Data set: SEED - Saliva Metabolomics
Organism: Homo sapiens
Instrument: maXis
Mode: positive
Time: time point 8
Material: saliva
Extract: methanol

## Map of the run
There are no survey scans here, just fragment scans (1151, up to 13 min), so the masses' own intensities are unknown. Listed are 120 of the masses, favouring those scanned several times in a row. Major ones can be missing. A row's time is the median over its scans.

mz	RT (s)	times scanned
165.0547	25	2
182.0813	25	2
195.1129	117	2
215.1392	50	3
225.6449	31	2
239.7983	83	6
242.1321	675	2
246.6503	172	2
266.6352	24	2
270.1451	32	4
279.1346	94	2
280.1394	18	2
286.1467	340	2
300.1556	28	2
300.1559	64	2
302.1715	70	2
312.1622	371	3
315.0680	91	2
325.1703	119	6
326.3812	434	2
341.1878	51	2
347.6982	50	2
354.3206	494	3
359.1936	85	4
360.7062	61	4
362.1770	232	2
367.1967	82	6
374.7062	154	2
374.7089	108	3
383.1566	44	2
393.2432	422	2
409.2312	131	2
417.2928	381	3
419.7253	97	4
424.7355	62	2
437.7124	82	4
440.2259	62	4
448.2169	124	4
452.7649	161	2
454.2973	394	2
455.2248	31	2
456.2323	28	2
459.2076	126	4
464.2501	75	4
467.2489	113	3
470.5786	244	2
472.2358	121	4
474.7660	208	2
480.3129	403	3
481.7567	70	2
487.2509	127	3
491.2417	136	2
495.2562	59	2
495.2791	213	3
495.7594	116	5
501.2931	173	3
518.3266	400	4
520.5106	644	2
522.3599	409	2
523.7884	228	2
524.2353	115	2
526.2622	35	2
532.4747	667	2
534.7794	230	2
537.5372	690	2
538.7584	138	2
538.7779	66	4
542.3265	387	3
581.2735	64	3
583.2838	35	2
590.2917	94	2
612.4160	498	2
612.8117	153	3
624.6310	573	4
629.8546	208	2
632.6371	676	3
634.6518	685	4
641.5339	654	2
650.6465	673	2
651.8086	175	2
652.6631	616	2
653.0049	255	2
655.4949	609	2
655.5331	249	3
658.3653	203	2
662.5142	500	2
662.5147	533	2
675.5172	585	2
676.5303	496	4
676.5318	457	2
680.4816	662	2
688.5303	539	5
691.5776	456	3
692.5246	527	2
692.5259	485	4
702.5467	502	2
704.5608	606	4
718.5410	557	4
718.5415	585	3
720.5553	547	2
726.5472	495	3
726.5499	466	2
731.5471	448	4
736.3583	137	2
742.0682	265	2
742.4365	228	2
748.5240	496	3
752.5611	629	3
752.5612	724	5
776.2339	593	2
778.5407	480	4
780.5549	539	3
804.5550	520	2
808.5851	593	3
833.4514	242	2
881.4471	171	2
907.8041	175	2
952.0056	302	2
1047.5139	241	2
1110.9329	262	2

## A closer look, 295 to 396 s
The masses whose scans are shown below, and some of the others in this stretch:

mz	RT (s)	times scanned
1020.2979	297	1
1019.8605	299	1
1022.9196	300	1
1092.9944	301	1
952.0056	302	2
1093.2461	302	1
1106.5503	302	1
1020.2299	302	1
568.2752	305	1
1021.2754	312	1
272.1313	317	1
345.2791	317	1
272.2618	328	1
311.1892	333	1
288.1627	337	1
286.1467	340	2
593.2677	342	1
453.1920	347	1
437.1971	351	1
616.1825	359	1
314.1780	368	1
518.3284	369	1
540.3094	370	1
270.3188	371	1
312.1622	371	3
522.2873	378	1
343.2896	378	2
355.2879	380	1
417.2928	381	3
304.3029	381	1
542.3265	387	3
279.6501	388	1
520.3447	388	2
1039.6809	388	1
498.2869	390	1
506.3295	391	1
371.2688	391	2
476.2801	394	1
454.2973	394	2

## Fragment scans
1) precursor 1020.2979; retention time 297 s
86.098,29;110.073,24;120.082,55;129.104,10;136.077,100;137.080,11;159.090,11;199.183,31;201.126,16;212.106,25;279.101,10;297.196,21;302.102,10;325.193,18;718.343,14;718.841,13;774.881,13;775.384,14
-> Small ions: 129.104 C6H13N2O+, 86.098 C5H12N+. Often a marker: 86.098 (leucine or isoleucine immonium); isomers are possible.

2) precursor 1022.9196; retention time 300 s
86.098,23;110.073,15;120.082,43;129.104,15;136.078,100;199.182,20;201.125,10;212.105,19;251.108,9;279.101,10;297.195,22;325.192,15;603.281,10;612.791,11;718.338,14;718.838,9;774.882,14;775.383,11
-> Small ions: 86.098 C5H12N+. Often a marker: 86.098 (leucine or isoleucine immonium); isomers are possible.

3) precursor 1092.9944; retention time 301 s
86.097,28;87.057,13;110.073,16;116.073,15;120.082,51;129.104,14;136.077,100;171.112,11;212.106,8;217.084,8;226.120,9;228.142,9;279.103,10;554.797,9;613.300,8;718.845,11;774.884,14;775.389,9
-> Tentative composition C71H130NO6+. Confidence 0.61.
Fragment ions:
279.103 = C18H15O3+
774.884 = C54H112N+

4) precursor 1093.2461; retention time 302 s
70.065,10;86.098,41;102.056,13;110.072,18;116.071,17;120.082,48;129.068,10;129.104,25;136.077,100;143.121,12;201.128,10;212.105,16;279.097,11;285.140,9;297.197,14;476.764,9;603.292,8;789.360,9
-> Small ions: 116.071 C5H10NO2+, 102.056 C4H8NO2+, 86.098 C5H12N+, 70.065 C4H8N+. Often a marker: 86.098 (leucine or isoleucine immonium); isomers are possible.

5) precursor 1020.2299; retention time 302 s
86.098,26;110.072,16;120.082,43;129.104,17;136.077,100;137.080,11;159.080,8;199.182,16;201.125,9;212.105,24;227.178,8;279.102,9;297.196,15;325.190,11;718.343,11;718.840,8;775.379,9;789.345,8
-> Small ions: 86.098 C5H12N+. Often a marker: 86.098 (leucine or isoleucine immonium); isomers are possible.

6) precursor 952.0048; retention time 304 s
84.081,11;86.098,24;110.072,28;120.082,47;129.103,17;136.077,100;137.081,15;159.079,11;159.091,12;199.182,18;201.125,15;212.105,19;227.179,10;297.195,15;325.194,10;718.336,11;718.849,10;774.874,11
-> Small ions: 86.098 C5H12N+, 84.081 C5H10N+. Often a marker: 86.098 (leucine or isoleucine immonium); isomers are possible.

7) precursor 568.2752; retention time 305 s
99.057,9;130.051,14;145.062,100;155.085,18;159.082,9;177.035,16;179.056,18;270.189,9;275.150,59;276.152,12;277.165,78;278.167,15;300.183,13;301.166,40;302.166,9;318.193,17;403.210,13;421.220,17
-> Small ions: 99.057 C4H7N2O+.

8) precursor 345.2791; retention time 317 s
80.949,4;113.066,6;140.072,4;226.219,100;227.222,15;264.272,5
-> [M+H]+ of C18H36N2O4; a weak lead is CCCCCCCCCCCC(=O)NCCN(CCO)CC(=O)O or something close to it. Confidence 0.70. Class: Carboxylic acids and derivatives.
Fragment ions:
140.072 = C7H10NO2+
226.219 = C14H28NO+

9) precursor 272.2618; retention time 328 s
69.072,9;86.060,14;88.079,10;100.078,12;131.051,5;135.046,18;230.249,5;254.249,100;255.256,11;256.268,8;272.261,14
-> Likely formula C16H33NO2 ([M+H]+, ion C16H34NO2+). Confidence 0.78.
Fragment ions:
86.060 = C4H8NO+
100.078 = C5H10NO+
230.249 = C14H32NO+
254.249 = C16H32NO+
272.261 = C16H34NO2+ (precursor)
Ranked candidates for C16H33NO2 [M+H]+:
CCCCCCCCCCCCN1CCOC(O)C1 (in silico), p=0.11
none of these, p=0.89

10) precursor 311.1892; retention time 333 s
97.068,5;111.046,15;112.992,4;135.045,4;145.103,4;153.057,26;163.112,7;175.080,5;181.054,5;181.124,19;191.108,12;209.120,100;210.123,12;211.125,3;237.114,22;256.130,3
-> Likely formula C17H26O5 ([M+H]+, ion C17H27O5+). Confidence 0.90.
Fragment ions:
111.046 = C6H7O2+
135.045 = C8H7O2+
153.057 = C8H9O3+
163.112 = C11H15O+
181.124 = C11H17O2+
191.108 = C12H15O2+
209.120 = C12H17O3+
237.114 = C13H17O4+

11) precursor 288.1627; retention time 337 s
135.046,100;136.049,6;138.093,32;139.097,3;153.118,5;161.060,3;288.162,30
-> Likely Piperanine, O=C(C=CCCc1ccc2c(c1)OCO2)N1CCCCC1 (C17H21NO3, [M+H]+). Confidence 0.84. Class: Benzodioxoles.
Fragment ions:
135.046 = C8H7O2+ methylenedioxybenzyl or methoxybenzoyl
138.093 = C8H12NO+ (*C=CC(=O)N1CCCCC1)
288.162 = C17H22NO3+ (precursor)
Ranked candidates for C17H21NO3 [M+H]+:
Piperanine, O=C(C=CCCc1ccc2c(c1)OCO2)N1CCCCC1, p=0.84
none of these, p=0.16

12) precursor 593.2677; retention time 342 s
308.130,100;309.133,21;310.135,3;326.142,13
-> Composition C34H38N2NaO6+; not identified further. Confidence 0.96.
Fragment ions:
326.142 = C19H20NO4+

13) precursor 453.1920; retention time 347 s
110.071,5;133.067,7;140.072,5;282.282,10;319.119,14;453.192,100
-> Composition C24H30NaO7+; not identified further. This ion alone may not settle the call.

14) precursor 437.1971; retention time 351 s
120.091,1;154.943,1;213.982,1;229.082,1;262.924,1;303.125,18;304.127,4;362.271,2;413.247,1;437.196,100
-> Likely formula C24H30O6 ([M+Na]+, ion C24H30NaO6+). A better scan would help confirm this. Confidence 0.91.
Fragment ions:
229.082 = C12H14NaO3+
437.196 = C24H30NaO6+ (precursor)
Ranked candidates for C24H30O6 [M+Na]+:
Dimethyldibenzylidene sorbitol, Cc1ccc(C2OC3COC(c4ccc(C)c(C)c4)OC3C(C(O)CO)O2)cc1C, p=0.21
CCc1ccc(C2OC3COC(c4ccc(CC)cc4)OC3C(C(O)CO)O2)cc1, p=0.05
Cc1ccc(C2OC3COC(c4ccc(C)cc4C)OC3C(C(O)CO)O2)c(C)c1, p=0.04
Cc1ccc(C2OCC(C3OC(c4ccc(C)c(C)c4)OC3C(O)CO)O2)cc1C, p=0.04
none of these, p=0.66

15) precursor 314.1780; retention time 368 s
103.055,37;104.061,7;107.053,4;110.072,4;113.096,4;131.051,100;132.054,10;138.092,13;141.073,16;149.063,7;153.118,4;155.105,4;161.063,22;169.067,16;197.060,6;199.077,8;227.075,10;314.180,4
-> Composition C19H24NO3+; not identified further. Confidence 1.00. Class: Benzodioxoles.
Fragment ions:
103.055 = C8H7+
113.096 = C7H13O+
131.051 = C9H7O+
138.092 = C8H12NO+
169.067 = C12H9O+
197.060 = C13H9O2+
199.077 = C13H11O2+

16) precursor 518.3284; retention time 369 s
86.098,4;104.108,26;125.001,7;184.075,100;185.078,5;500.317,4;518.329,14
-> lysophosphatidylcholine; LPC 18:3; C26H48NO7P; [M+H]+.
Fragment ions:
86.098 = C5H12N+
104.108 = C5H14NO+
125.001 = C2H6O4P+
500.317 = C26H47NO6P+
518.329 = C26H49NO7P+ (precursor)

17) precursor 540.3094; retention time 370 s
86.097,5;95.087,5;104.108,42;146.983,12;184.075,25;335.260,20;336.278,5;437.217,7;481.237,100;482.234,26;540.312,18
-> Elutes with scan 16, and the two masses fit one molecule, C26H48NO7P, as [M+H]+ there and [M+Na]+ here. That would make the ion C26H48NNaO7P+.
Fragment ions:
86.097 = C5H12N+
95.087 = C7H11+
104.108 = C5H14NO+
146.983 = C2H5NaO4P+
481.237 = C23H39NaO7P+
482.234 = C22H38NNaO7P+
540.312 = C26H48NNaO7P+ (precursor)

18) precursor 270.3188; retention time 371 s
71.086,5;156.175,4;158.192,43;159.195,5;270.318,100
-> Composition C18H40N+; not identified further. Confidence 0.95. Class: Organonitrogen compounds.
Fragment ions:
71.086 = C5H11+
156.175 = C10H22N+
158.192 = C10H24N+
270.318 = C18H40N+ (precursor)
Ranked candidates for C18H40N [M]+:
Dimethyldioctylammonium, CCCCCCCC[N+](C)(C)CCCCCCCC, p=0.47
none of these, p=0.53

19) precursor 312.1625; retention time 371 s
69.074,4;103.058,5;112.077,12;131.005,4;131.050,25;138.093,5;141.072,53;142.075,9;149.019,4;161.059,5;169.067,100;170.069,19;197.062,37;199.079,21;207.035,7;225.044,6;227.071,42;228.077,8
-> Tentative composition C16H26NO3S+. Confidence 0.63.
Fragment ions:
103.058 = C5H11S+
112.077 = C6H10NO+
131.050 = C9H7O+
138.093 = C8H12NO+
141.072 = C11H9+
161.059 = C10H9O2+
197.062 = C10H13O2S+
199.079 = C10H15O2S+

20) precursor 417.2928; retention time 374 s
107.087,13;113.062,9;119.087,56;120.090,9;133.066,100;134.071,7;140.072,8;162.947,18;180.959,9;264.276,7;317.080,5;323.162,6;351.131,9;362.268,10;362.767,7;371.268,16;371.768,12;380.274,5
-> Small ions: 113.062 C6H9O2+, 107.087 C8H11+.

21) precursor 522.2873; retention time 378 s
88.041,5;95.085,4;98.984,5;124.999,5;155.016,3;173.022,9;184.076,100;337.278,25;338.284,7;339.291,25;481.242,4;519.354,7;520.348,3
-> A weak lead: LPS 18:2, C24H44NO9P, [M+H]+. Confidence 0.63.
Fragment ions:
88.041 = C3H6NO2+
98.984 = H4O4P+
124.999 = C2H6O4P+
337.278 = C21H37O3+
338.284 = C17H41NO3P+
339.291 = C21H39O3+

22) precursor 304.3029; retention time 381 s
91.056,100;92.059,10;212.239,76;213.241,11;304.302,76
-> [M]+ of C21H38N: Benzododecinium, CCCCCCCCCCCC[N+](C)(C)Cc1ccccc1, or an isomer much like it. Confidence 0.96. Class: Benzene and substituted derivatives.
Fragment ions:
91.056 = C7H7+
212.239 = C14H30N+
304.302 = C21H38N+ (precursor)

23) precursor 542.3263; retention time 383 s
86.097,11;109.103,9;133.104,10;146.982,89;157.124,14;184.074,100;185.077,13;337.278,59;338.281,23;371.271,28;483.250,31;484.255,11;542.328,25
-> Tentative composition C26H50NNaO7P+. Confidence 0.87. Class: Glycerophospholipids.
Fragment ions:
86.097 = C5H12N+
109.103 = C8H13+
146.982 = C2H5NaO4P+
157.124 = C9H17O2+
483.250 = C23H41NaO7P+
542.328 = C26H50NNaO7P+ (precursor)

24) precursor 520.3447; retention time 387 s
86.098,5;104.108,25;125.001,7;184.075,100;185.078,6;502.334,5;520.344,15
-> Lipid: LPC 18:2 (C26H50NO7P, [M+H]+).
Fragment ions:
86.098 = C5H12N+
104.108 = C5H14NO+
125.001 = C2H6O4P+
502.334 = C26H49NO6P+
520.344 = C26H51NO7P+ (precursor)

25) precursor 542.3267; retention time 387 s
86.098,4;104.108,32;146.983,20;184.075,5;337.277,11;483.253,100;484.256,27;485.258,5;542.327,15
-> Comes out with scan 24, and the two masses fit one molecule, C26H50NO7P, as [M+H]+ there and [M+Na]+ here. So this ion is probably C26H50NNaO7P+.
Fragment ions:
86.098 = C5H12N+
104.108 = C5H14NO+
337.277 = C21H37O3+
483.253 = C23H41NaO7P+
542.327 = C26H50NNaO7P+ (precursor)

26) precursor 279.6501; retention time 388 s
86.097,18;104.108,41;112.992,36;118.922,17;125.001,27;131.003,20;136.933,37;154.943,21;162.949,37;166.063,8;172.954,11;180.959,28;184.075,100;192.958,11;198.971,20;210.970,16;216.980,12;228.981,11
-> Not annotated.

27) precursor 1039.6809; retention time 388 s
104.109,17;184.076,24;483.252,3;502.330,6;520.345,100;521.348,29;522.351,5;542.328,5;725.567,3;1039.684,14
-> Appears at about the same time as scan 24, and together they fit one molecule, C26H50NO7P, as [M+H]+ there and [2M+H]+ here. So this ion is probably C52H101N2O14P2+.

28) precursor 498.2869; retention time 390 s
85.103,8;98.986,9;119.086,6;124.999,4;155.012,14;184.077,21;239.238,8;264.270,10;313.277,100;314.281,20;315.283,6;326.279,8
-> A weak lead: LPS 16:0, C22H44NO9P, [M+H]+. Confidence 0.67.
Fragment ions:
85.103 = C6H13+
98.986 = H4O4P+
119.086 = C9H11+
124.999 = C2H6O4P+
184.077 = C12H10NO+
239.238 = C16H31O+
264.270 = C18H34N+
313.277 = C19H37O3+

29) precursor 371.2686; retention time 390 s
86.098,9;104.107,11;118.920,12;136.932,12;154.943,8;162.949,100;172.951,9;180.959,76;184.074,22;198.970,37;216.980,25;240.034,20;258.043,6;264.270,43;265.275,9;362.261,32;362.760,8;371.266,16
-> Small ions: 104.107 C5H14NO+, 86.098 C5H12N+.

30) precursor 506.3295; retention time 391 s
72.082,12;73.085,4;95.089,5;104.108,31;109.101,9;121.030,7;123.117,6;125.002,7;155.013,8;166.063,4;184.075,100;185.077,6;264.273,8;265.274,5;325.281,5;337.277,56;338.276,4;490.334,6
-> Likely formula C25H48NO7P ([M+H]+, ion C25H49NO7P+). Confidence 0.95. Class: Glycerophospholipids.
Fragment ions:
72.082 = C4H10N+
104.108 = C5H14NO+
109.101 = C8H13+
121.030 = C7H5O2+
123.117 = C9H15+
125.002 = C2H6O4P+
166.063 = C5H13NO3P+
337.277 = C21H37O3+
Ranked candidates for C25H48NO7P [M+H]+:
CCCCCC=CCC=CCCCCCCCC(=O)OCC(O)COP(=O)(O)OCCN(C)C (in silico), p=0.19
CCCCCC=CCC=CCCCCCCCC(=O)OC(CO)COP(=O)(O)OCCN(C)C, p=0.07
none of these, p=0.74

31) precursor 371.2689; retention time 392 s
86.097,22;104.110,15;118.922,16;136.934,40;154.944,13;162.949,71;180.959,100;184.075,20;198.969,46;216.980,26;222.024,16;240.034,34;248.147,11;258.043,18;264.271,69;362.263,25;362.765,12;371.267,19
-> Small ions: 86.097 C5H12N+.

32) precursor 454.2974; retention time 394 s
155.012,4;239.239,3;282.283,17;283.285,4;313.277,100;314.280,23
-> Level 3: LPE 16:0 | C21H44NO7P | [M+H]+.
Fragment ions:
282.283 = C18H36NO+
313.277 = C19H37O3+

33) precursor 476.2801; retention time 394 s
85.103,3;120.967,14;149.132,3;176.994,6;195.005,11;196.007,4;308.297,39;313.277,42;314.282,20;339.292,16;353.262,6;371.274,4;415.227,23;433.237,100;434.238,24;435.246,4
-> Appears at about the same time as scan 32, and the two masses fit one molecule, C21H44NO7P, as [M+H]+ there and [M+Na]+ here. A weak lead: LPE 16:0, C21H44NO7P, [M+Na]+. Confidence 0.59.
Fragment ions:
313.277 = C19H37O3+
339.292 = C19H40NaO3+
371.274 = C19H41NaO3P+
415.227 = C19H37NaO6P+
433.237 = C19H39NaO7P+
435.246 = C19H41NaO7P+

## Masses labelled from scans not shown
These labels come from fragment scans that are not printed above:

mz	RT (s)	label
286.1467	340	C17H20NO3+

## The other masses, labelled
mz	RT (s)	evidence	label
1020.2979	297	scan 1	unlabelled
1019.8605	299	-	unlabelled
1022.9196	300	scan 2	unlabelled
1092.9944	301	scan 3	tentatively C71H130NO6+
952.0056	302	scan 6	unlabelled
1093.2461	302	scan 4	unlabelled
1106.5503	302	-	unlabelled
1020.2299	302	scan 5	unlabelled
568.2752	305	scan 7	unlabelled
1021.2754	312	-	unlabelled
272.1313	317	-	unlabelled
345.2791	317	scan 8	tentatively CCCCCCCCCCCC(=O)NCCN(CCO)CC(=O)O or an isomer, C18H36N2O4 [M+H]+, usually a lab contaminant
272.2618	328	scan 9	probably C16H33NO2 [M+H]+
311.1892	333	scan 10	probably C17H26O5 [M+H]+
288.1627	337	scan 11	likely Piperanine, C17H21NO3 [M+H]+
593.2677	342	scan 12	C34H38N2NaO6+
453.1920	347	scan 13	probably C24H30NaO7+
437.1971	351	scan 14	probably C24H30O6 [M+Na]+
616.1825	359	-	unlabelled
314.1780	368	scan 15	C19H24NO3+
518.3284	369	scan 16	LPC 18:3, C26H48NO7P [M+H]+
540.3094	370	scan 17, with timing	probably [M+Na]+ of the molecule that gives 518.3284 (LPC 18:3)
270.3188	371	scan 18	C18H40N+
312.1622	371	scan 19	tentatively C16H26NO3S+
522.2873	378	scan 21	tentatively LPS 18:2, C24H44NO9P [M+H]+
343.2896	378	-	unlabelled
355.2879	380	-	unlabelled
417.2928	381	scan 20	unlabelled
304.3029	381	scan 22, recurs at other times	Benzododecinium or an isomer, C21H38N [M]+, usually a lab contaminant (perhaps background, or a peak's tail)
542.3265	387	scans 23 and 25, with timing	probably [M+Na]+ of the molecule that gives 520.3447 (LPC 18:2)
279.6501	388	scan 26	unlabelled
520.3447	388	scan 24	LPC 18:2, C26H50NO7P [M+H]+
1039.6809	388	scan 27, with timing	probably [2M+H]+ of the molecule that gives 520.3447 (LPC 18:2)
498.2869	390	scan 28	tentatively LPS 16:0, C22H44NO9P [M+H]+
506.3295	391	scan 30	probably C25H48NO7P [M+H]+
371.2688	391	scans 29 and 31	unlabelled
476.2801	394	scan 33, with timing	probably [M+Na]+ of the molecule that gives 454.2973 (LPE 16:0)
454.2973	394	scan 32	LPE 16:0, C21H44NO7P [M+H]+

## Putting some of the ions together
- At 369 s, 2 masses probably come from one molecule, LPC 18:3 (C26H48NO7P): 518.3284 [M+H]+ and 540.3094 [M+Na]+.
- At 388 s, 3 masses probably come from one molecule, LPC 18:2 (C26H50NO7P): 520.3447 [M+H]+, 542.3265 [M+Na]+ and 1039.6809 [2M+H]+.
- At 394 s, 2 masses probably come from one molecule, LPE 16:0 (C21H44NO7P): 454.2973 [M+H]+ and 476.2801 [M+Na]+.